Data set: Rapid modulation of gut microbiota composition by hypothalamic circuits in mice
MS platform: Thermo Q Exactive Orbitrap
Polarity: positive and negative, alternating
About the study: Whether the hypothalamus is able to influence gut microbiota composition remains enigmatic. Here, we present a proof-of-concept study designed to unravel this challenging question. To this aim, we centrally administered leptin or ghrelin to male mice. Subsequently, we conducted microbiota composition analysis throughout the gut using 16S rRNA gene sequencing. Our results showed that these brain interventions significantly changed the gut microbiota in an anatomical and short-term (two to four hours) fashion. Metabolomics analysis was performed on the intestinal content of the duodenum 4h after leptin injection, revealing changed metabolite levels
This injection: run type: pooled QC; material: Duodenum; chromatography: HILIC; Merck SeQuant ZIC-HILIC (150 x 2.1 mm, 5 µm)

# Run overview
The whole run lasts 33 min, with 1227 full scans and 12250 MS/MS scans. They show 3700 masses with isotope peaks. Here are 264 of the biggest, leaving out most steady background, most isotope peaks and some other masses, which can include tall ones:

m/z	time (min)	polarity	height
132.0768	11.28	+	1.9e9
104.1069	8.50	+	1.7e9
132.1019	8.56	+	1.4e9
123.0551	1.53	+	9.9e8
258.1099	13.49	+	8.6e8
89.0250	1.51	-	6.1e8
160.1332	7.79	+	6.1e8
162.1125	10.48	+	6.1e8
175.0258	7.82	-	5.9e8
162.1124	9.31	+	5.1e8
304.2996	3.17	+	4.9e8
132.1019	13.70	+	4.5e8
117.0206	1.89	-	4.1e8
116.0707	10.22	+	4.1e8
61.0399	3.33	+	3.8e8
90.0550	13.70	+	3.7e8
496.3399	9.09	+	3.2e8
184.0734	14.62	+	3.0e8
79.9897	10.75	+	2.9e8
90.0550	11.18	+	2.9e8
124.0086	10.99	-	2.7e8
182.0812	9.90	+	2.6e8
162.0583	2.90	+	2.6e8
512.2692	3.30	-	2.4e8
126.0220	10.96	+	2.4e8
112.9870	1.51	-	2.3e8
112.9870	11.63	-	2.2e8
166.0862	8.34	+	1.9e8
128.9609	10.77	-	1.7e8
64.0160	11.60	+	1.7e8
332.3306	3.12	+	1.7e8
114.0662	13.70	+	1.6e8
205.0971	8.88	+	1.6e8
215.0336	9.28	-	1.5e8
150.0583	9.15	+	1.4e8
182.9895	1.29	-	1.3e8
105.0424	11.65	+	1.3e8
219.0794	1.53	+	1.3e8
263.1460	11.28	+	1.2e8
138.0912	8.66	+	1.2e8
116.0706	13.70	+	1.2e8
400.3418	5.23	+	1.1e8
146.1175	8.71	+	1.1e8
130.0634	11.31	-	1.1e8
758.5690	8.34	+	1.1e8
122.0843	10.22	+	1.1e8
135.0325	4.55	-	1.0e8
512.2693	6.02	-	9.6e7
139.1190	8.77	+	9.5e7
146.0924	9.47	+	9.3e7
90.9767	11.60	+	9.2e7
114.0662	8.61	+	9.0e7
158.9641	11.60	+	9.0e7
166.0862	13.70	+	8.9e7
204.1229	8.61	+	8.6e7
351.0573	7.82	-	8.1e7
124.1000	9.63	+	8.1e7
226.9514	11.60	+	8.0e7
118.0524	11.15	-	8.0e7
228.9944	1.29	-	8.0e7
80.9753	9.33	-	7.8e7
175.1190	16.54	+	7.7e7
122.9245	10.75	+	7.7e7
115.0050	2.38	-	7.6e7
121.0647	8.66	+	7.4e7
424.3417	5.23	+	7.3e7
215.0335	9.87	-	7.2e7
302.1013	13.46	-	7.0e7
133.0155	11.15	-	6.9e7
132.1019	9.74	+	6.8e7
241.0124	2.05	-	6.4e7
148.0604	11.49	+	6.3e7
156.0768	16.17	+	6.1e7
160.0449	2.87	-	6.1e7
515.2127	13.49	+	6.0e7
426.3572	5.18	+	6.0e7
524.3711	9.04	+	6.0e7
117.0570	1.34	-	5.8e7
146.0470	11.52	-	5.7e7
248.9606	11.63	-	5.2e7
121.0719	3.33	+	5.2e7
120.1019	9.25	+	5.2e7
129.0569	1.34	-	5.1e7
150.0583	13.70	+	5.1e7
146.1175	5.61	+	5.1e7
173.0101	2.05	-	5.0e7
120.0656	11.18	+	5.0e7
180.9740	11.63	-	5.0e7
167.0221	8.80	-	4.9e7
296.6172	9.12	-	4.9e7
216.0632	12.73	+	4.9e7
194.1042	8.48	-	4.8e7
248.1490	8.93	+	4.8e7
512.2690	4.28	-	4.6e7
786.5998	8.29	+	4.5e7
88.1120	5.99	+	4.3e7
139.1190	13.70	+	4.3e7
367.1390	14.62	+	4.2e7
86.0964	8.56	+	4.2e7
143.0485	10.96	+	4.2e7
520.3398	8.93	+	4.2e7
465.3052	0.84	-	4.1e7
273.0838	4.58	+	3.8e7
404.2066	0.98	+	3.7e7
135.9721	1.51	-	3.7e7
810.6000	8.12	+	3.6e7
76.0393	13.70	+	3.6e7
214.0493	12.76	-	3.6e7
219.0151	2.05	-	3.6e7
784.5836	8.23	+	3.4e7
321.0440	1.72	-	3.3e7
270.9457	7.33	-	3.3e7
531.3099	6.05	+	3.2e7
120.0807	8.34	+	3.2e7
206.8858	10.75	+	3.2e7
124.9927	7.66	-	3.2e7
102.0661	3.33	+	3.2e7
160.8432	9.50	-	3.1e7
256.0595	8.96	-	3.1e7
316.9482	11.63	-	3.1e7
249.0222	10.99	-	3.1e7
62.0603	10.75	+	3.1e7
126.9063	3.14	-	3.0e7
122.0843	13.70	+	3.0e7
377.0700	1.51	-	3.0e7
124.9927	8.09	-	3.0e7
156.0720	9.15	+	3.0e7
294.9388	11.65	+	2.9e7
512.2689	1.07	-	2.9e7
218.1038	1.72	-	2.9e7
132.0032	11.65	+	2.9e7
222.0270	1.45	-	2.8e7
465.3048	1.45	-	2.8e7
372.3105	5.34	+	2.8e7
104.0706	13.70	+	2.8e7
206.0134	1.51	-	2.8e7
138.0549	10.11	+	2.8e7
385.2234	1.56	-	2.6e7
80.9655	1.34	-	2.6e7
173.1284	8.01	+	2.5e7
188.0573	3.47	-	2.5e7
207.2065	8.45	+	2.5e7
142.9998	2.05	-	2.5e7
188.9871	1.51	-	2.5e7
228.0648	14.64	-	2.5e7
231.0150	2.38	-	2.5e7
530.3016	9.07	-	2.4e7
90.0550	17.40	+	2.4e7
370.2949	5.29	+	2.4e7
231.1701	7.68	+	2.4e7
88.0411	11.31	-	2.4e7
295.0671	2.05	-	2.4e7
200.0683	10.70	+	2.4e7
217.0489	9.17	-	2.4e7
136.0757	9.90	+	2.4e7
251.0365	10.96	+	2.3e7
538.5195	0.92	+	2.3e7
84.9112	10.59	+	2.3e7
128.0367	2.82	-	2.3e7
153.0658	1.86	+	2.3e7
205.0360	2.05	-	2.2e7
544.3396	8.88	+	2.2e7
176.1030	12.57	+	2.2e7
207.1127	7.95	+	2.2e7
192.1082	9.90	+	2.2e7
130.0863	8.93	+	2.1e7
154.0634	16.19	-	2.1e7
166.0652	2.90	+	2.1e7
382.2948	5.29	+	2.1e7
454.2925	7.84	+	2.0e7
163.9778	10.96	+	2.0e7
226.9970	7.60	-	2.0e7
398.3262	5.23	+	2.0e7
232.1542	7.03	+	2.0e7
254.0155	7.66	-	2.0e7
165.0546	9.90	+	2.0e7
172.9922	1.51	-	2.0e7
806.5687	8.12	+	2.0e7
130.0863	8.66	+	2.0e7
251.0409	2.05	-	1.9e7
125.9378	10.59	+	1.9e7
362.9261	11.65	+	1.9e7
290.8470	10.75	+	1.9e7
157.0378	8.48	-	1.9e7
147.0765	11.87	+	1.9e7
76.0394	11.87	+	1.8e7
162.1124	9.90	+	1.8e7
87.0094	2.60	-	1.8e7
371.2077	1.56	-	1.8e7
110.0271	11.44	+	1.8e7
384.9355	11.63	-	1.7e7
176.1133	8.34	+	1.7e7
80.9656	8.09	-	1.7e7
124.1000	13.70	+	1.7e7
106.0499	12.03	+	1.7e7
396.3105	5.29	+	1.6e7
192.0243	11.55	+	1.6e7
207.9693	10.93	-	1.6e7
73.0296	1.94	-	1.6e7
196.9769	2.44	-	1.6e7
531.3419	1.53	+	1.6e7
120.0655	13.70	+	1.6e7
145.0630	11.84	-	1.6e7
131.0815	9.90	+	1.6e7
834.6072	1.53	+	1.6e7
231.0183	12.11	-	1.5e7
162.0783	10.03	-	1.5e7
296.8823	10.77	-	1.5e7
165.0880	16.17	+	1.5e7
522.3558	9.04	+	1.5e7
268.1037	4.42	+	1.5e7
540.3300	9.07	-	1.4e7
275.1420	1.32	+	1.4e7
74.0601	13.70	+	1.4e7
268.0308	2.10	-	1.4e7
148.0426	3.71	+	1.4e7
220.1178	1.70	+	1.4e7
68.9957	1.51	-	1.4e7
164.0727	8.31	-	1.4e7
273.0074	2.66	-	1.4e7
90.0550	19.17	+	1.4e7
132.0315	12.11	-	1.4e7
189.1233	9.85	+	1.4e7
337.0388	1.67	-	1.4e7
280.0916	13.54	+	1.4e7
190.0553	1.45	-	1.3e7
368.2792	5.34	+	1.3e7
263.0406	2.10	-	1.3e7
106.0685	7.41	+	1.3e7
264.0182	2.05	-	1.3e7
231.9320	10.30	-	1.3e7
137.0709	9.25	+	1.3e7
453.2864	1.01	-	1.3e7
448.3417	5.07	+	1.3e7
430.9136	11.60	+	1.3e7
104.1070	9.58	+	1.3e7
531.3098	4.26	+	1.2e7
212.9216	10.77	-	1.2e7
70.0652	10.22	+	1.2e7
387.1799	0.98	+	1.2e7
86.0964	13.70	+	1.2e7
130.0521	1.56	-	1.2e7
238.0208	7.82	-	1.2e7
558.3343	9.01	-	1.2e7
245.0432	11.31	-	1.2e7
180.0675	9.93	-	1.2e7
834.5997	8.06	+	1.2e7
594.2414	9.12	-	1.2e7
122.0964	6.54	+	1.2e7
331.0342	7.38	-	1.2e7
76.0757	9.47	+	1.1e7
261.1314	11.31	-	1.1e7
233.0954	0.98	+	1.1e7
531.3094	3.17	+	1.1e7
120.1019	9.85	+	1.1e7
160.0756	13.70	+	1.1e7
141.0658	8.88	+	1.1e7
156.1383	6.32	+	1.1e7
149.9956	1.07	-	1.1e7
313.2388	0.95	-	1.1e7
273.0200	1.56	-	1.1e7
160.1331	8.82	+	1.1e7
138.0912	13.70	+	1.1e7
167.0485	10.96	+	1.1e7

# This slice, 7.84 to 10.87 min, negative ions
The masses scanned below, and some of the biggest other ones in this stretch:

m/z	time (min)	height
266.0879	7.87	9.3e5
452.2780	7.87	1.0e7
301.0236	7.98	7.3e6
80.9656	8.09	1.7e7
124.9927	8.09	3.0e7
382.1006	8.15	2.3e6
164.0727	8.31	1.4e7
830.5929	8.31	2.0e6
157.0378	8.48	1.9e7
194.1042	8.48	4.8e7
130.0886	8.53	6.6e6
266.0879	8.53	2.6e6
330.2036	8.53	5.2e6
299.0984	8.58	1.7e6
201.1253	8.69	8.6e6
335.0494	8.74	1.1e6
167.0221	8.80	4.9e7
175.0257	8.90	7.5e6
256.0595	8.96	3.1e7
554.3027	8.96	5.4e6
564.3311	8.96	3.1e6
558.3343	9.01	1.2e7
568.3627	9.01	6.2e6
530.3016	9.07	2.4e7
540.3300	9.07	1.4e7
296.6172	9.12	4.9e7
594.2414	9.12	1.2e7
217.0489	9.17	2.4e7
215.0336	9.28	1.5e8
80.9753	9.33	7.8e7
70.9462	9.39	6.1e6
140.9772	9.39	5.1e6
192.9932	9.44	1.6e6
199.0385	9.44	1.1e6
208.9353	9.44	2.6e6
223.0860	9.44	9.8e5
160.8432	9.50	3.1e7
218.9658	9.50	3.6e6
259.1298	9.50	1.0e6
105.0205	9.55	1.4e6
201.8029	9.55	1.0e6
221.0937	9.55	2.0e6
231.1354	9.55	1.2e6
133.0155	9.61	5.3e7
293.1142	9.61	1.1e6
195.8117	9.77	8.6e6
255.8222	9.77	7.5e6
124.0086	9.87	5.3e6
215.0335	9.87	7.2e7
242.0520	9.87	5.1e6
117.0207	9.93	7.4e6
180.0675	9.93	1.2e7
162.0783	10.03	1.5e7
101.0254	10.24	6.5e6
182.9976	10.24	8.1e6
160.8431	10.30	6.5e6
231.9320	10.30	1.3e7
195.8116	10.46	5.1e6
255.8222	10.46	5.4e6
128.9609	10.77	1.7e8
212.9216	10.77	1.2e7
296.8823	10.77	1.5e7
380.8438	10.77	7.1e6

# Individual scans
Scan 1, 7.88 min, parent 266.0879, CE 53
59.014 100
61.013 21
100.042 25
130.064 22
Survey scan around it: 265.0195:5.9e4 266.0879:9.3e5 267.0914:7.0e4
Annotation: The ion is C9H16NO8-.
Peaks:
  59.014 = C2H3O2-

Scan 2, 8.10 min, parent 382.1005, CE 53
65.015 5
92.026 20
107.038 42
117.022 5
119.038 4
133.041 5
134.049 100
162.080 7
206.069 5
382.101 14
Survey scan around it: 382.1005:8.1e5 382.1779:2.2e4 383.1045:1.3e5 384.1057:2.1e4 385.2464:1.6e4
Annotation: The ion is C14H16N5O8-.
Chance of each structure for C14H17N5O8 [M-H]-:
  S-N6-succinyladenosine, O=C(O)CC(Nc1ncnc2c1ncn2C1OC(CO)C(O)C1O)C(=O)O: 0.37
  something else: 0.63
Peaks:
  65.015 = C3HN2-
  92.026 = C4H2N3-
  107.038 = C6H5NO-•
  133.041 = C7H5N2O-
  134.049 = C7H6N2O-•
  206.069 = C8H8N5O2-
  382.101 = precursor

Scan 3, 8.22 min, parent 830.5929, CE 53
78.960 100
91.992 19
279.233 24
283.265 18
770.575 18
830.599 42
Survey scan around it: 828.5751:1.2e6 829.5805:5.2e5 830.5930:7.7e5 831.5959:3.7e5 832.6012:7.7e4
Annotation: Lipid: PC 18:0_18:2 (C44H84NO8P, [M+HCOO]-).
Peaks:
  78.960 = O3P-
  279.233 = C18H31O2-
  283.265 = C18H35O2-
  830.599 = precursor

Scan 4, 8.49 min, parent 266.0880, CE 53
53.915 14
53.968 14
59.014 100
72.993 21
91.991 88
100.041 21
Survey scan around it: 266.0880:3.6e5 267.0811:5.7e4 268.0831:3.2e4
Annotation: The ion is C9H16NO8-.
Peaks:
  59.014 = C2H3O2-
  72.993 = C2HO3-
  100.041 = C4H6NO2-

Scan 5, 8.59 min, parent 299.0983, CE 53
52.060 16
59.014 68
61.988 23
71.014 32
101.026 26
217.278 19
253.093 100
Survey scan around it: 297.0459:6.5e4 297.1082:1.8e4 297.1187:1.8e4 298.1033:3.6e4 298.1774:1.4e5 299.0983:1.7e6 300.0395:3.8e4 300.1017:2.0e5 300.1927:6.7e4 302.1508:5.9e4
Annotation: The ion is C10H19O10-.
Peaks:
  59.014 = C2H3O2-
  71.014 = C3H3O2-
  253.093 = C9H17O8-

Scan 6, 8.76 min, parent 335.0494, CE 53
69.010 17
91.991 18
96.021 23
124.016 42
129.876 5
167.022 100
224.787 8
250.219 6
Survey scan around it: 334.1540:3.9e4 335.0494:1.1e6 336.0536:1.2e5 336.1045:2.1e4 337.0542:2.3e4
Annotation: The ion is C10H7N8O6-.
Peaks:
  69.010 = C2HN2O-
  96.021 = C3H2N3O-
  124.016 = C4H2N3O2-

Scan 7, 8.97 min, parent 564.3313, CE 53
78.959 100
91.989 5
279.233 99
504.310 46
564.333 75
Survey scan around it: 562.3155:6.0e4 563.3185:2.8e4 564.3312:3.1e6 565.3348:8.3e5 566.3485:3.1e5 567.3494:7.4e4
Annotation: Fragments are those of a lysophosphatidylcholine. Mass fits LPC 18:2, C26H50NO7P, as [M+HCOO]-.
Peaks:
  78.959 = O3P-
  279.233 = C18H31O2-
  504.310 = C25H47NO7P-
  564.333 = precursor

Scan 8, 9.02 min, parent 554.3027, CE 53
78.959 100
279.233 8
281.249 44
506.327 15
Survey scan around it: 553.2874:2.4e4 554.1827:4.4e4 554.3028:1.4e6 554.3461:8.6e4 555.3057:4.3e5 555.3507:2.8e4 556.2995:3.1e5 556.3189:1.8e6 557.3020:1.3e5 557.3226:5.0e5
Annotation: Elutes with scan 7, and the two masses fit one molecule, C26H50NO7P, as [M+HCOO]- there and [M+Cl]- here. Tentatively the lipid LPC 18:2 (C26H50NO7P, [M+Cl]-). A better scan would help confirm this.
Peaks:
  279.233 = C18H31O2-
  281.249 = C18H33O2-

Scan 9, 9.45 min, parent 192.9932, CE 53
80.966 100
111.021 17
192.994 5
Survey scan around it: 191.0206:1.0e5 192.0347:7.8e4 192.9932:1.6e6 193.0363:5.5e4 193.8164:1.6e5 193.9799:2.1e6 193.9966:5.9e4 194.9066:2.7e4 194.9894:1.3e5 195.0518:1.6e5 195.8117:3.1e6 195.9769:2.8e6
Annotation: Reads as inorganic or metal-containing ion.

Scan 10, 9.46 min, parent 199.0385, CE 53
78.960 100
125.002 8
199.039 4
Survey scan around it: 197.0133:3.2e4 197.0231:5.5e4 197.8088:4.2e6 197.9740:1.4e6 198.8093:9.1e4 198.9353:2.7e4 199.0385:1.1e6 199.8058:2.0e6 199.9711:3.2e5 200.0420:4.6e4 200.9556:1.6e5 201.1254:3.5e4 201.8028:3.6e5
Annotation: Reads as inorganic or metal-containing ion. A better scan would help confirm this.

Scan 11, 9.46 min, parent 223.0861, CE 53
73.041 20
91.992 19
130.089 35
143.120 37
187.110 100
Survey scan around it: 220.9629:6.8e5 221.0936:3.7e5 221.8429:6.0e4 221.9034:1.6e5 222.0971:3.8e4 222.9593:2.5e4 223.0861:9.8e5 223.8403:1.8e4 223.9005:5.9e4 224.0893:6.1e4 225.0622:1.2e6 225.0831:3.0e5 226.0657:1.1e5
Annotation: Tentatively Gly-Ile, CCC(C)C(NC(=O)CN)C(=O)O or a related isomer (C8H16N2O3, [M+Cl]-).
Chance of each structure for C8H16N2O3 [M+Cl]-:
  Gly-Ile, CCC(C)C(NC(=O)CN)C(=O)O: 0.37
  Gly-Leu, CC(C)CC(NC(=O)CN)C(=O)O: 0.21
  something else: 0.42
Peaks:
  73.041 = C2H5N2O-
  91.992 = C2H3ClNO-
  187.110 = C8H15N2O3-

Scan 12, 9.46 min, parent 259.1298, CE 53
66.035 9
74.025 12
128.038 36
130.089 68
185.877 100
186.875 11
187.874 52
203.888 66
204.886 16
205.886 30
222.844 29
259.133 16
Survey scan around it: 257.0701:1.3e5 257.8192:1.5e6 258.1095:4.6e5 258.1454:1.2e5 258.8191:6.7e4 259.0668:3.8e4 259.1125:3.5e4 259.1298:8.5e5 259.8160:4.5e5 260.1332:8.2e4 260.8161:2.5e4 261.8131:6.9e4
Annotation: Likely formula C11H20N2O5 ([M-H]-, ion C11H19N2O5-). Some main peaks are unassigned, so the spectrum may be mixed.

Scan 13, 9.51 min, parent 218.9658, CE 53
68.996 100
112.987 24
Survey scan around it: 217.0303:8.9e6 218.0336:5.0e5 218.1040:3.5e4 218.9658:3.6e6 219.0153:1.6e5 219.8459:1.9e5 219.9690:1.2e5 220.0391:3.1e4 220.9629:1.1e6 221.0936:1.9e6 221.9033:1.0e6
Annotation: Tentative composition C3H2ClF6O2-.
Peaks:
  68.996 = CF3-

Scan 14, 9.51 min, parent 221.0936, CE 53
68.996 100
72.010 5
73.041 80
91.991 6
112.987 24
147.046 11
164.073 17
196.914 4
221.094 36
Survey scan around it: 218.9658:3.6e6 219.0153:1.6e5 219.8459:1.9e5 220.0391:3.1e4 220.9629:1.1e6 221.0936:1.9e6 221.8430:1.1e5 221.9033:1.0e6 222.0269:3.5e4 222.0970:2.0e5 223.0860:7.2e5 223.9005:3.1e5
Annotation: Tentative composition C11H13N2O3-.

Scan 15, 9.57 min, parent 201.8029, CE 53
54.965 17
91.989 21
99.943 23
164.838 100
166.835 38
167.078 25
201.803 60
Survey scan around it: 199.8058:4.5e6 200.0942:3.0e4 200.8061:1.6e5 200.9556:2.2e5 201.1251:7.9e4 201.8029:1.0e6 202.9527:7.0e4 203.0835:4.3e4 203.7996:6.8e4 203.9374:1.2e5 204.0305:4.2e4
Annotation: Reads as inorganic or metal-containing ion.

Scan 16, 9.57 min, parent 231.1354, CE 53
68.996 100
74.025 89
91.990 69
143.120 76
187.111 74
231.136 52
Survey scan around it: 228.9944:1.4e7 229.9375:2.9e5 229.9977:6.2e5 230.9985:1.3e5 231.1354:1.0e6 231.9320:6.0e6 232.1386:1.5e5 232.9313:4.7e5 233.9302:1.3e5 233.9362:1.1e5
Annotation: Likely formula C10H20N2O4 ([M-H]-, ion C10H19N2O4-).

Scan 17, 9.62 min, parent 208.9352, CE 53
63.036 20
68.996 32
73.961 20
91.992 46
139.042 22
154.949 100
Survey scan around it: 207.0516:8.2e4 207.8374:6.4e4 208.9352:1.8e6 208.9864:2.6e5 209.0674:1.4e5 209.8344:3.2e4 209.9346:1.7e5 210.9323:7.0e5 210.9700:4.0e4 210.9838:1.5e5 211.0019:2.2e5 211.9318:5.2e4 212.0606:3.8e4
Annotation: Reads as inorganic or metal-containing ion. A better scan would help confirm this.

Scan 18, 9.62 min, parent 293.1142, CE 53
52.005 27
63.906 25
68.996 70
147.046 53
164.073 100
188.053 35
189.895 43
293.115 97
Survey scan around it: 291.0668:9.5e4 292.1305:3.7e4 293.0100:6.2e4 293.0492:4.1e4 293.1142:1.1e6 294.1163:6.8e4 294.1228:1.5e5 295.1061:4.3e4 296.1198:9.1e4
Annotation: Tentatively Glutamylphenylalanine, NC(CCC(=O)NC(Cc1ccccc1)C(=O)O)C(=O)O or a related isomer (C14H18N2O5, [M-H]-).

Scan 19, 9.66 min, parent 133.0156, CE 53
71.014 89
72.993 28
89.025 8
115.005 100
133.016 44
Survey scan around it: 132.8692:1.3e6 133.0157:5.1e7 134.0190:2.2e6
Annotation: Tentative composition C5HN4O-. A better scan would help confirm this.

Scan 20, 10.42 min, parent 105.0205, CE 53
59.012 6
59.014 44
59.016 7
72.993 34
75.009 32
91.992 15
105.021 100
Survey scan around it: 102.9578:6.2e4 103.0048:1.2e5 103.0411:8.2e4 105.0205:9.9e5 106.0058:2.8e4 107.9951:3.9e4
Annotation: Losses from the precursor: CH2O to 75.009, CH4O to 72.993, CH2O2 to 59.014. Low-mass fragments fit 75.009 C2H3O3-, 72.993 C2HO3-, 59.014 C2H3O2-.

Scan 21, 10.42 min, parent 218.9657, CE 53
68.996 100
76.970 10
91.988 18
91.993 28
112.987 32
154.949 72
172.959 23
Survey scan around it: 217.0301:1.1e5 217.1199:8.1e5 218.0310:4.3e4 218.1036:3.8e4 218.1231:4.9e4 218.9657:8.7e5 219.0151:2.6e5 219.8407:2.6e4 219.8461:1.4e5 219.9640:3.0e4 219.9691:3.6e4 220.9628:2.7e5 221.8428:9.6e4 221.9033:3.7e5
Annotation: Tentative composition C3H2ClF6O2-. A better scan would help confirm this. Some main peaks are unassigned, so the spectrum may be mixed.

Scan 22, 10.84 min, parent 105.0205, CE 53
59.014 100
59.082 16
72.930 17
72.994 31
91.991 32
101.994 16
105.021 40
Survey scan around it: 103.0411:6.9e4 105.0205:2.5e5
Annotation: Losses from the precursor: CH4O to 72.994. Low-mass fragments fit 72.994 C2HO3-, 59.014 C2H3O2-.

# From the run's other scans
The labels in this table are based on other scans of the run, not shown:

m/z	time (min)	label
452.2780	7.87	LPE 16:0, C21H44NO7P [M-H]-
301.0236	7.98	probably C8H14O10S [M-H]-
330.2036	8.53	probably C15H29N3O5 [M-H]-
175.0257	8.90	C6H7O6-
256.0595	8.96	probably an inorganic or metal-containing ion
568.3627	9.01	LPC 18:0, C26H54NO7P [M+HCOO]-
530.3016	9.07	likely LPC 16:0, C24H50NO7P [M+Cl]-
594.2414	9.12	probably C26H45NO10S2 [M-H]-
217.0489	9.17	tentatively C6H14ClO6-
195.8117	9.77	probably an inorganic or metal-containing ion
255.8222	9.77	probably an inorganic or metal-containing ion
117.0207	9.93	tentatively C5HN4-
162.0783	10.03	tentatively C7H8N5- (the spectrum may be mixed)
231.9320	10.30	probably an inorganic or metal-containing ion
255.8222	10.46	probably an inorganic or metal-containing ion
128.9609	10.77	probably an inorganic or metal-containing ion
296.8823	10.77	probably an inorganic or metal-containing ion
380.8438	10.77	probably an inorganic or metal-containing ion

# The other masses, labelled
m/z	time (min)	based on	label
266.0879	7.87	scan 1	C9H16NO8-
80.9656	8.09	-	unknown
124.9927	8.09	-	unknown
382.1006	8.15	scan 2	C14H16N5O8-
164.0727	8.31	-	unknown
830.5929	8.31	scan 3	PC 18:0_18:2, C44H84NO8P [M+HCOO]-
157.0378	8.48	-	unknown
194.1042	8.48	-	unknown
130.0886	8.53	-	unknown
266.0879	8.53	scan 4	C9H16NO8-
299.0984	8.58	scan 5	C10H19O10-
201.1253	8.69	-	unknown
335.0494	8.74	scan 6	C10H7N8O6-
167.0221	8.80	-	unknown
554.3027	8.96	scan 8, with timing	probably [M+Cl]- of the molecule that gives 564.3311 (LPC 18:2)
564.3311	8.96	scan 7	LPC 18:2, C26H50NO7P [M+HCOO]-
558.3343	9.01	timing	probably [M+Cl]- of the molecule that gives 568.3627 (LPC 18:0)
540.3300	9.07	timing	probably [M+HCOO]- of the molecule that gives 530.3016 (likely LPC 16:0)
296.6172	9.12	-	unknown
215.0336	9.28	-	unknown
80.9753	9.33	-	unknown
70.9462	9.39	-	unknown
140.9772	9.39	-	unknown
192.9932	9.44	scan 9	probably an inorganic or metal-containing ion
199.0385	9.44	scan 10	probably an inorganic or metal-containing ion
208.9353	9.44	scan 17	probably an inorganic or metal-containing ion
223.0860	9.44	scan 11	tentatively Gly-Ile or an isomer, C8H16N2O3 [M+Cl]-
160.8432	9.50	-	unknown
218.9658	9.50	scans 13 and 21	tentatively C3H2ClF6O2-
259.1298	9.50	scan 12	probably C11H20N2O5 [M-H]- (the spectrum may be mixed)
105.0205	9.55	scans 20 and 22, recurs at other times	unknown (perhaps background, or a peak's tail)
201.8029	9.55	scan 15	probably an inorganic or metal-containing ion
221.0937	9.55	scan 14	tentatively C11H13N2O3-
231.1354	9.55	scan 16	probably C10H20N2O4 [M-H]-
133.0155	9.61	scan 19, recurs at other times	tentatively C5HN4O- (perhaps background, or a peak's tail)
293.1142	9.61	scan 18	tentatively Glutamylphenylalanine or an isomer, C14H18N2O5 [M-H]-
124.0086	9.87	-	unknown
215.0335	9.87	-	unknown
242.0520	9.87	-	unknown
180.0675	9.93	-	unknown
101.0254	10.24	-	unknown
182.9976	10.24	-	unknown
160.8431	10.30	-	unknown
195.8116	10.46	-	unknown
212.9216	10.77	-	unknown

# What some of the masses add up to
- At 8.96 min, 2 masses probably come from one molecule, LPC 18:2 (C26H50NO7P): 564.3311 [M+HCOO]- and 554.3027 [M+Cl]-.
- At 9.01 min, 2 masses probably come from one molecule, LPC 18:0 (C26H54NO7P): 568.3627 [M+HCOO]- and 558.3343 [M+Cl]-.
- At 9.07 min, 2 masses probably come from one molecule, likely LPC 16:0 (C24H50NO7P): 530.3016 [M+Cl]- and 540.3300 [M+HCOO]-.